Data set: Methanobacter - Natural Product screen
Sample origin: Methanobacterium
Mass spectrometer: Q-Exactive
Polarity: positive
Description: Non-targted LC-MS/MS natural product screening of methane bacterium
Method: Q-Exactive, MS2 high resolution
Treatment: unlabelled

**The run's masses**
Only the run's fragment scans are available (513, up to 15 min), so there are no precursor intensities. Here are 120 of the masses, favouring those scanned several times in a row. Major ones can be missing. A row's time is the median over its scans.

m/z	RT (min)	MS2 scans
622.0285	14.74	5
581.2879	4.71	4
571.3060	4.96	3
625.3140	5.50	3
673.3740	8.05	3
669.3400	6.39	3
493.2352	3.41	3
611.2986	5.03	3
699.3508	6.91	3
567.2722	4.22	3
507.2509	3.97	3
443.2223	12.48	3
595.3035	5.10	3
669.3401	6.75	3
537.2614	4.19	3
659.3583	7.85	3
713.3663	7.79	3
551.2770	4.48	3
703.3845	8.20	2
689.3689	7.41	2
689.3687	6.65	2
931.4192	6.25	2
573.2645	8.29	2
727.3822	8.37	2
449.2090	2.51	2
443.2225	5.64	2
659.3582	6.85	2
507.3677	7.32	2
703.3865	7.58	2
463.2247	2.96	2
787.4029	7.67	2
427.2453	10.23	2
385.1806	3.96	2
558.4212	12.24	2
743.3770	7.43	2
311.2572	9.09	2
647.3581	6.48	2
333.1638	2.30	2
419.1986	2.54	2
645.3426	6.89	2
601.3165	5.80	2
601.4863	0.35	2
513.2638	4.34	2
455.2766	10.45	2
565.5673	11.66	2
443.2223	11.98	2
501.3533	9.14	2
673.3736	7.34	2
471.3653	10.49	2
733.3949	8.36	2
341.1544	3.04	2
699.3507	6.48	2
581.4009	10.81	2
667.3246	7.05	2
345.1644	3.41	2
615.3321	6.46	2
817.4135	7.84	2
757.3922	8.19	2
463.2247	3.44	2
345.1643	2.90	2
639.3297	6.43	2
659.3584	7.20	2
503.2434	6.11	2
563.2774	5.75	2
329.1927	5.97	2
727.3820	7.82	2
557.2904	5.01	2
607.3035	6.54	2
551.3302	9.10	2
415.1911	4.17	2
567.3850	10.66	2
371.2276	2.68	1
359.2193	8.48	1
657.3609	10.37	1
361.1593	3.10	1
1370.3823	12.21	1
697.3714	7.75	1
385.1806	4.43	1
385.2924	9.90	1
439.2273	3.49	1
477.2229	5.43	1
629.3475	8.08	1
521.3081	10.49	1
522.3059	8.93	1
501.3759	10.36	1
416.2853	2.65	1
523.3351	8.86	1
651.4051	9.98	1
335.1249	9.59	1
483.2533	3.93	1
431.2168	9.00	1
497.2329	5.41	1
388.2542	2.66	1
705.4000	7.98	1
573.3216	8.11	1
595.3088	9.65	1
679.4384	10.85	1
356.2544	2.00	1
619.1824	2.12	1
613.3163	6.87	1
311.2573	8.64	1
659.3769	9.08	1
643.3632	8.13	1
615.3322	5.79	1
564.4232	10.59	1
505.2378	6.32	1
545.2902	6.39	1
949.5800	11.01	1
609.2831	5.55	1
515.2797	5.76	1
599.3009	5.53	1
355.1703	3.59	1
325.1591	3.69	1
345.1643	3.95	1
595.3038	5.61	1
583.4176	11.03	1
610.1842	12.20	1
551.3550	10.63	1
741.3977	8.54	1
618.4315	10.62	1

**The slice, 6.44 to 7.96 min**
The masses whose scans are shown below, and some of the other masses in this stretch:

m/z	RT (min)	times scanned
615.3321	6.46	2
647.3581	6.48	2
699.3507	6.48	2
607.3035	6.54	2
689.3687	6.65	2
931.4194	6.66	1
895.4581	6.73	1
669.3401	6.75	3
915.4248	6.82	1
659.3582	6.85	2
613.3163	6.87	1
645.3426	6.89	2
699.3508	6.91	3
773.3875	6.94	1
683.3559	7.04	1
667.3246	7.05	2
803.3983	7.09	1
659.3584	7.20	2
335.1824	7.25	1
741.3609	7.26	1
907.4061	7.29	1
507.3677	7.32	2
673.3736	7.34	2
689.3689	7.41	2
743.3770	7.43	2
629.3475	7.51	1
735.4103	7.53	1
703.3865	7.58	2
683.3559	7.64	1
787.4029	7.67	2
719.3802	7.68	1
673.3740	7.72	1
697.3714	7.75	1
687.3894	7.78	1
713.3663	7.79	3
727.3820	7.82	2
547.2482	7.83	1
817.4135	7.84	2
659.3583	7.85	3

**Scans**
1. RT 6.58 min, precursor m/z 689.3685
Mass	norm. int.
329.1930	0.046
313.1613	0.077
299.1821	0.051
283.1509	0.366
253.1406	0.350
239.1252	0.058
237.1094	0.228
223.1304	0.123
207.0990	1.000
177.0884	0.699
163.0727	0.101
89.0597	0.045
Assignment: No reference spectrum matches. Tentative formulas, best first: C39H54NaO9+, score 0.10.

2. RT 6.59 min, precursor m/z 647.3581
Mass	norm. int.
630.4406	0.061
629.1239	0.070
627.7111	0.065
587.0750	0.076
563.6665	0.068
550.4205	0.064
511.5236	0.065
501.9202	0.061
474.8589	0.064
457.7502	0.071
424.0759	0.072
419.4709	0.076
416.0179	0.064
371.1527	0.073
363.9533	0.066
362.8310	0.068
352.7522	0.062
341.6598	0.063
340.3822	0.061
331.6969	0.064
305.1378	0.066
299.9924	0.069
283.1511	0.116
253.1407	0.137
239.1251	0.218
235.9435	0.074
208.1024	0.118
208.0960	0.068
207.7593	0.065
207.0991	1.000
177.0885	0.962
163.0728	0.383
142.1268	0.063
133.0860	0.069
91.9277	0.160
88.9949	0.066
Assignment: Tentative composition C40H47N4O4+. (p = 0.59).
Fragment ions: 163.0728 C8H9N3O+• | 208.0960 C11H14NO3+ | 239.1251 C11H17N3O3+• | 253.1407 C12H19N3O3+• | 283.1511 C13H21N3O4+• | 305.1378 C18H17N4O+ | 371.1527 C27H19N2+

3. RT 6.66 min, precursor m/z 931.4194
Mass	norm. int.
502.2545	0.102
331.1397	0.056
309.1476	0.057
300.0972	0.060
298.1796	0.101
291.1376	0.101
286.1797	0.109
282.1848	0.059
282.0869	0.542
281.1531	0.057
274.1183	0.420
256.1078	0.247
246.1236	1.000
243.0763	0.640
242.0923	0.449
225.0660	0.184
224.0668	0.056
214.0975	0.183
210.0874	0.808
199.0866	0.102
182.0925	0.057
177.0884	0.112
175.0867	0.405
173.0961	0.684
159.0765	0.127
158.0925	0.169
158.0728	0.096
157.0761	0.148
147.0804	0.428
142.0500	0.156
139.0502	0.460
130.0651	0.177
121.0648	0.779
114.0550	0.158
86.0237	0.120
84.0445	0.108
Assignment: Tentative composition C46H59N8O13+. (p = 0.59).
Fragment ions: 84.0445 C4H6NO+ | 86.0237 C3H4NO2+ | 114.0550 C5H8NO2+ | 121.0648 C8H9O+ | 130.0651 C9H8N+ | 139.0502 C6H7N2O2+ | 142.0500 C6H8NO3+ | 147.0804 C10H11O+ | 157.0761 C10H9N2+ | 158.0925 C6H12N3O2+ | 159.0765 C6H11N2O3+ | 173.0961 C12H13O+ | 175.0867 C10H11N2O+ | 182.0925 C8H12N3O2+ | 199.0866 C12H11N2O+ | 210.0874 C9H12N3O3+ | 214.0975 C12H12N3O+ | 225.0660 C13H9N2O2+ | 242.0923 C13H12N3O2+ | 243.0763 C13H11N2O3+ | 246.1236 C13H16N3O2+ | 256.1078 C14H14N3O2+ | 274.1183 C14H16N3O3+ | 281.1531 C19H21O2+ | 282.0869 C15H12N3O3+ | 282.1848 C19H24NO+ | 286.1797 C18H24NO2+ | 298.1796 C19H24NO2+

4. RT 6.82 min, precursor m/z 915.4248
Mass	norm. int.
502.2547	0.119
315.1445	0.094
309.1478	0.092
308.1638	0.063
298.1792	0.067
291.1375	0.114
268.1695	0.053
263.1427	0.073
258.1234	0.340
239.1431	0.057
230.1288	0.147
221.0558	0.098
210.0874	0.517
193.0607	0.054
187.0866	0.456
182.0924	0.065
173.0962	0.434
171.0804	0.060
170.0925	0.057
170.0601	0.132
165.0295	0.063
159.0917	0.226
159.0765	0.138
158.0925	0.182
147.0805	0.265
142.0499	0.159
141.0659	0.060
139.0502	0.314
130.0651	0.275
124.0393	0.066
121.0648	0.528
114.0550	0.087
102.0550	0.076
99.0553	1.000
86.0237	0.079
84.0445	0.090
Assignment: Likely formula C46H58N8O12 ([M+H]+, ion C46H59N8O12+). (p = 0.74).
Fragment ions: 84.0445 C4H6NO+ | 86.0237 C3H4NO2+ | 99.0553 C4H7N2O+ | 102.0550 C4H8NO2+ | 114.0550 C5H8NO2+ | 121.0648 C8H9O+ | 124.0393 C6H6NO2+ | 130.0651 C9H8N+ | 139.0502 C6H7N2O2+ | 141.0659 C6H9N2O2+ | 142.0499 C6H8NO3+ | 147.0805 C10H11O+ | 158.0925 C6H12N3O2+ | 159.0765 C6H11N2O3+ | 159.0917 C10H11N2+ | 165.0295 C7H5N2O3+ | 170.0601 C11H8NO+ | 170.0925 C7H12N3O2+ | 171.0804 C12H11O+ | 173.0962 C12H13O+ | 182.0924 C8H12N3O2+ | 187.0866 C11H11N2O+ | 193.0607 C9H9N2O3+ | 210.0874 C9H12N3O3+ | 230.1288 C13H16N3O+ | 239.1431 C17H19O+ | 258.1234 C14H16N3O2+ | 263.1427 C19H19O+ | 268.1695 C18H22NO+ | 308.1638 C20H22NO2+

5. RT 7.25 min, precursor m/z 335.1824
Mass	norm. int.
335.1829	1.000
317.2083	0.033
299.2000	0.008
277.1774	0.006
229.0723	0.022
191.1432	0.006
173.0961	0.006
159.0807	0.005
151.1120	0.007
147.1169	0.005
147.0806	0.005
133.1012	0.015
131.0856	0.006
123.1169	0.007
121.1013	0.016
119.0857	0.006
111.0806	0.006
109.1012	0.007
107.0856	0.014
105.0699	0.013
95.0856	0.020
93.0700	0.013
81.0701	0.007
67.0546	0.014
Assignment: Likely formula C17H28O5 ([M+Na]+, ion C17H28NaO5+). (p = 0.73).
Fragment ions: 67.0546 C5H7+ | 81.0701 C6H9+ | 93.0700 C7H9+ | 95.0856 C7H11+ | 105.0699 C8H9+ | 107.0856 C8H11+ | 109.1012 C8H13+ | 111.0806 C7H11O+ | 119.0857 C9H11+ | 121.1013 C9H13+ | 123.1169 C9H15+ | 131.0856 C10H11+ | 133.1012 C10H13+ | 147.0806 C10H11O+ | 147.1169 C11H15+ | 151.1120 C10H15O+ | 159.0807 C11H11O+ | 173.0961 C12H13O+ | 191.1432 C13H19O+ | 277.1774 C15H26NaO3+ | 335.1829 precursor

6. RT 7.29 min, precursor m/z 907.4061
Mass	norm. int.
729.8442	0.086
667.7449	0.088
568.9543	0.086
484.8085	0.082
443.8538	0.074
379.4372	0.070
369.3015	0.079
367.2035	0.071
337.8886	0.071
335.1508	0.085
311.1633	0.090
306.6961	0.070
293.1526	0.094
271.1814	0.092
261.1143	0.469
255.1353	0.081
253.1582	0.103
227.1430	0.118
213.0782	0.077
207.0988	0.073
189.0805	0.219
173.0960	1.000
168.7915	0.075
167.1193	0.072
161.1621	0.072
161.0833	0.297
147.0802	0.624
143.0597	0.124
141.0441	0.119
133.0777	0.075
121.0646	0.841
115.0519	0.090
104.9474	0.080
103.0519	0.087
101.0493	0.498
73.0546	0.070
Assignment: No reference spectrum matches. Formula: undetermined. Low-mass fragments fit 143.0597 C9H7N2+, 141.0441 C9H5N2+.

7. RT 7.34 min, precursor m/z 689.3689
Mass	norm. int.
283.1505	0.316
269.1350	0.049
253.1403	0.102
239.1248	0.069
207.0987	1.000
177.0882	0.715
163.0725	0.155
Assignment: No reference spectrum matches. Tentative formulas, best first: C39H54NaO9+, score 0.09.

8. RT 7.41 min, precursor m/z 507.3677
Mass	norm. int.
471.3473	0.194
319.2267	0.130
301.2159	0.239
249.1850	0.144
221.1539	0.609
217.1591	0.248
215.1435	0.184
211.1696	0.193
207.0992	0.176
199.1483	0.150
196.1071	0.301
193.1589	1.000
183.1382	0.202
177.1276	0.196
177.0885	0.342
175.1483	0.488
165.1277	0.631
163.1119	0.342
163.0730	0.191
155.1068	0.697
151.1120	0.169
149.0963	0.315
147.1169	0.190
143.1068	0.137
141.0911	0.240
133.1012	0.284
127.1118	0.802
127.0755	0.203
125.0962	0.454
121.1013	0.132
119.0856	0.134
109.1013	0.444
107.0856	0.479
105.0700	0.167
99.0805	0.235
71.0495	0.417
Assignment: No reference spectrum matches. Tentative formulas, best first: C30H51O6+, score 0.73. Under C30H51O6+: assigned ions: 471.3473 C30H47O4+, 319.2267 C20H31O3+, 301.2159 C20H29O2+, 249.1850 C16H25O2+, 221.1539 C14H21O2+, 217.1591 C15H21O+, 215.1435 C15H19O+, 211.1696 C13H23O2+, 199.1483 C15H19+, 193.1589 C13H21O+, 183.1382 C11H19O2+, 177.1276 C12H17O+, 175.1483 C13H19+, 165.1277 C11H17O+, 163.1119 C11H15O+, 155.1068 C9H15O2+, 151.1120 C10H15O+, 149.0963 C10H13O+, 147.1169 C11H15+, 143.1068 C8H15O2+, 141.0911 C8H13O2+, 133.1012 C10H13+, 127.1118 C8H15O+, 127.0755 C7H11O2+, 125.0962 C8H13O+, 121.1013 C9H13+, 119.0856 C9H11+, 109.1013 C8H13+, 107.0856 C8H11+, 105.0700 C8H9+, 99.0805 C6H11O+, 71.0495 C4H7O+. Mass differences fit 2 H2O to 471.3473.

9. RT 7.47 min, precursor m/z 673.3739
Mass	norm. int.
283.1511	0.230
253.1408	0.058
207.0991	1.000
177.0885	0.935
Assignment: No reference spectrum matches. Tentative formulas, best first: C32H58NaO13+, score 0.23.

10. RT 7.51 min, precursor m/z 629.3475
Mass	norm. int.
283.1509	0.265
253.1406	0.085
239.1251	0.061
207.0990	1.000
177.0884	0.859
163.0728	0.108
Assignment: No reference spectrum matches. Tentative formulas, best first: C30H54NaO12+, score 0.23.

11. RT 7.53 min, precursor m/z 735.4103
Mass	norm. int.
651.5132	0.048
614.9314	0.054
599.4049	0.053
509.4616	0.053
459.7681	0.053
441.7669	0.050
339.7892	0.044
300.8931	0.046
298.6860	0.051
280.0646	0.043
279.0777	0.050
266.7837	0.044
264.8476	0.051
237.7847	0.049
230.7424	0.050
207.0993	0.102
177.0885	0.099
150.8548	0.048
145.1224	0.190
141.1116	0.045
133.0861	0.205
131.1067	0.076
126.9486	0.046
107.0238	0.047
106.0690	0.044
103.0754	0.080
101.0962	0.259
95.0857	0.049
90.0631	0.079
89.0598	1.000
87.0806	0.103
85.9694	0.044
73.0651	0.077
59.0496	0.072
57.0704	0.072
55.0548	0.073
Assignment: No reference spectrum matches. Formula: undetermined. Low-mass fragments fit 89.0598 C4H9O2+, 73.0651 C4H9O+, 59.0496 C3H7O+, 57.0704 C4H9+, 55.0548 C4H7+.

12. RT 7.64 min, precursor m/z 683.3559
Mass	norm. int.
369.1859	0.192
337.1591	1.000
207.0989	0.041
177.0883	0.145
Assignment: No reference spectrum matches. Tentative formulas, best first: C40H52NaO8+, score 0.08.

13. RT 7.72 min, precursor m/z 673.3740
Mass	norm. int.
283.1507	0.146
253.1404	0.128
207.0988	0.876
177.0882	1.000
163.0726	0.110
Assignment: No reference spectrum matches. Tentative formulas, best first: C32H58NaO13+, score 0.24.

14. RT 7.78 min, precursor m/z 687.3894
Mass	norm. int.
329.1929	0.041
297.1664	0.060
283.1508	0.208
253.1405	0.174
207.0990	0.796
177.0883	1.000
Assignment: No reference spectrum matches. Tentative formulas, best first: C33H60NaO13+, score 0.23.

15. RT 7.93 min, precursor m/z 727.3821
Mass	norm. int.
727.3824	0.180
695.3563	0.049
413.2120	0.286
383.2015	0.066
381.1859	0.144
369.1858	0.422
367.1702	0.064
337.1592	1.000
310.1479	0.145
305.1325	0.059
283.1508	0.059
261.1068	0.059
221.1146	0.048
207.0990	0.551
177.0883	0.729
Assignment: Tentative composition C27H52N12NaO10+. (p = 0.52).
Fragment ions: 695.3563 C26H48N12NaO9+ | 727.3824 precursor
Chance of each structure for C27H52N12O10 [M+Na]+: COCN(COC)c1nc(N(COC)COC)nc(N(COC)CN(COC)c2nc(N(COC)COC)nc(N(COC)COC)n2)n1 0.46 | not listed 0.54

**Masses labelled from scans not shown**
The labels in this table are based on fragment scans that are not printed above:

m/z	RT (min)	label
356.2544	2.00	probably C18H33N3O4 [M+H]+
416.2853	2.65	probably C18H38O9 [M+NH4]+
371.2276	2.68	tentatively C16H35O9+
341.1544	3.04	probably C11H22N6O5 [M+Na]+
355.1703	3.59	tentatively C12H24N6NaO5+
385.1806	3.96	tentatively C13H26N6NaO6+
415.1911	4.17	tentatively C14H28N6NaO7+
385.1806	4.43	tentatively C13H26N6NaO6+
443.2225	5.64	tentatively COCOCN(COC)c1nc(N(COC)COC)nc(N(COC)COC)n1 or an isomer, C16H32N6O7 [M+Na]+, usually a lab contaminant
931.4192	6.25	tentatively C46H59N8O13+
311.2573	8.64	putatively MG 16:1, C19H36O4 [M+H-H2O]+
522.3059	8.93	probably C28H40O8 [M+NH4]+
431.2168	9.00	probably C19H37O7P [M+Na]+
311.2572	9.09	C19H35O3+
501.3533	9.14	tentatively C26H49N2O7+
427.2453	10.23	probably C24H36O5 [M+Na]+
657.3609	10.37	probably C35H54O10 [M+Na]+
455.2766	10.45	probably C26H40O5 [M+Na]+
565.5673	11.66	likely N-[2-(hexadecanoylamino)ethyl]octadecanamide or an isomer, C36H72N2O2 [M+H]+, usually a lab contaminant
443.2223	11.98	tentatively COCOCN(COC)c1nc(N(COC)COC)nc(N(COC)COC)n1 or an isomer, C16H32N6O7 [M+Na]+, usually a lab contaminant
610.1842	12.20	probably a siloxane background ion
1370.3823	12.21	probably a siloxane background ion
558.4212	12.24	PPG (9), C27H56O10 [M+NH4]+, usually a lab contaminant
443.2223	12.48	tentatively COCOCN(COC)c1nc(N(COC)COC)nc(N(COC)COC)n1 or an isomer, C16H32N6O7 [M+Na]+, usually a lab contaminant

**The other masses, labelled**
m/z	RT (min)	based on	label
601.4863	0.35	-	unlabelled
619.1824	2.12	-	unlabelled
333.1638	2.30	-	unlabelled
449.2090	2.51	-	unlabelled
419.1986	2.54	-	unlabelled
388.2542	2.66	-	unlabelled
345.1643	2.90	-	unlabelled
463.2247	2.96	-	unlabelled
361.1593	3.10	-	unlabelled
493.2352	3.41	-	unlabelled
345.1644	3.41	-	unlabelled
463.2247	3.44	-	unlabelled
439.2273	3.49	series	likely a PEG-type polymer or detergent, one of a series 44.026 Da apart in neutral mass
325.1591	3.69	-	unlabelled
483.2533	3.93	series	likely a PEG-type polymer or detergent, one of a series 44.026 Da apart in neutral mass
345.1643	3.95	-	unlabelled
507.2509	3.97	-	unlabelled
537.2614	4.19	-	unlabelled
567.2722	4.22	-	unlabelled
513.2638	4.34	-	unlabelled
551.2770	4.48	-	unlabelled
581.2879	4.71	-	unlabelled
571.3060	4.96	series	likely a PEG-type polymer or detergent, one of a series 44.026 Da apart in neutral mass
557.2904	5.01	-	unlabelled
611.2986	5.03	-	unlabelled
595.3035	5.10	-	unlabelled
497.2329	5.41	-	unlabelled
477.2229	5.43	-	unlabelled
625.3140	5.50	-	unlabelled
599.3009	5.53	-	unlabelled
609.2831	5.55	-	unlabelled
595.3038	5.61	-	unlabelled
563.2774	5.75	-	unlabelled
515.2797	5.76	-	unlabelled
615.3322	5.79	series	likely a PEG-type polymer or detergent, one of a series 44.026 Da apart in neutral mass
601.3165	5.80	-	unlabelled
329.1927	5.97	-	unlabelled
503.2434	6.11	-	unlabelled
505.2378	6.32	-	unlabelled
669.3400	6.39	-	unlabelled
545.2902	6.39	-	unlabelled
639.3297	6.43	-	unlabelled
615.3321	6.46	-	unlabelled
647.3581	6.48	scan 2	tentatively C40H47N4O4+
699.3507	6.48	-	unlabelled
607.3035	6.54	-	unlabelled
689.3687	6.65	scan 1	unlabelled
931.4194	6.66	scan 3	tentatively C46H59N8O13+
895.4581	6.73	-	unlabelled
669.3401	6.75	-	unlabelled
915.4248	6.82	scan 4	probably C46H58N8O12 [M+H]+
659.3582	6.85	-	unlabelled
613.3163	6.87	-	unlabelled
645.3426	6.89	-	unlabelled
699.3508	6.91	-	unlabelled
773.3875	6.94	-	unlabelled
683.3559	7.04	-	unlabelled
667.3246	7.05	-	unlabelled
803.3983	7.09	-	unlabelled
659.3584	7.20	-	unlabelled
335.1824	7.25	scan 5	probably C17H28O5 [M+Na]+
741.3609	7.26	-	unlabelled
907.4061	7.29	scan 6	unlabelled
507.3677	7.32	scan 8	unlabelled
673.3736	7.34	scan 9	unlabelled
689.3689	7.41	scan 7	unlabelled
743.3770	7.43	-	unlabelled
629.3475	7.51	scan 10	unlabelled
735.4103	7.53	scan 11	unlabelled
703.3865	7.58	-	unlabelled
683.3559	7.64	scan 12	unlabelled
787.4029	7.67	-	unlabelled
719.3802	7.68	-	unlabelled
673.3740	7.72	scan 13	unlabelled
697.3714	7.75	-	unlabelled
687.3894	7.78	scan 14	unlabelled
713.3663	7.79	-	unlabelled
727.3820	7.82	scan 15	tentatively C27H52N12NaO10+
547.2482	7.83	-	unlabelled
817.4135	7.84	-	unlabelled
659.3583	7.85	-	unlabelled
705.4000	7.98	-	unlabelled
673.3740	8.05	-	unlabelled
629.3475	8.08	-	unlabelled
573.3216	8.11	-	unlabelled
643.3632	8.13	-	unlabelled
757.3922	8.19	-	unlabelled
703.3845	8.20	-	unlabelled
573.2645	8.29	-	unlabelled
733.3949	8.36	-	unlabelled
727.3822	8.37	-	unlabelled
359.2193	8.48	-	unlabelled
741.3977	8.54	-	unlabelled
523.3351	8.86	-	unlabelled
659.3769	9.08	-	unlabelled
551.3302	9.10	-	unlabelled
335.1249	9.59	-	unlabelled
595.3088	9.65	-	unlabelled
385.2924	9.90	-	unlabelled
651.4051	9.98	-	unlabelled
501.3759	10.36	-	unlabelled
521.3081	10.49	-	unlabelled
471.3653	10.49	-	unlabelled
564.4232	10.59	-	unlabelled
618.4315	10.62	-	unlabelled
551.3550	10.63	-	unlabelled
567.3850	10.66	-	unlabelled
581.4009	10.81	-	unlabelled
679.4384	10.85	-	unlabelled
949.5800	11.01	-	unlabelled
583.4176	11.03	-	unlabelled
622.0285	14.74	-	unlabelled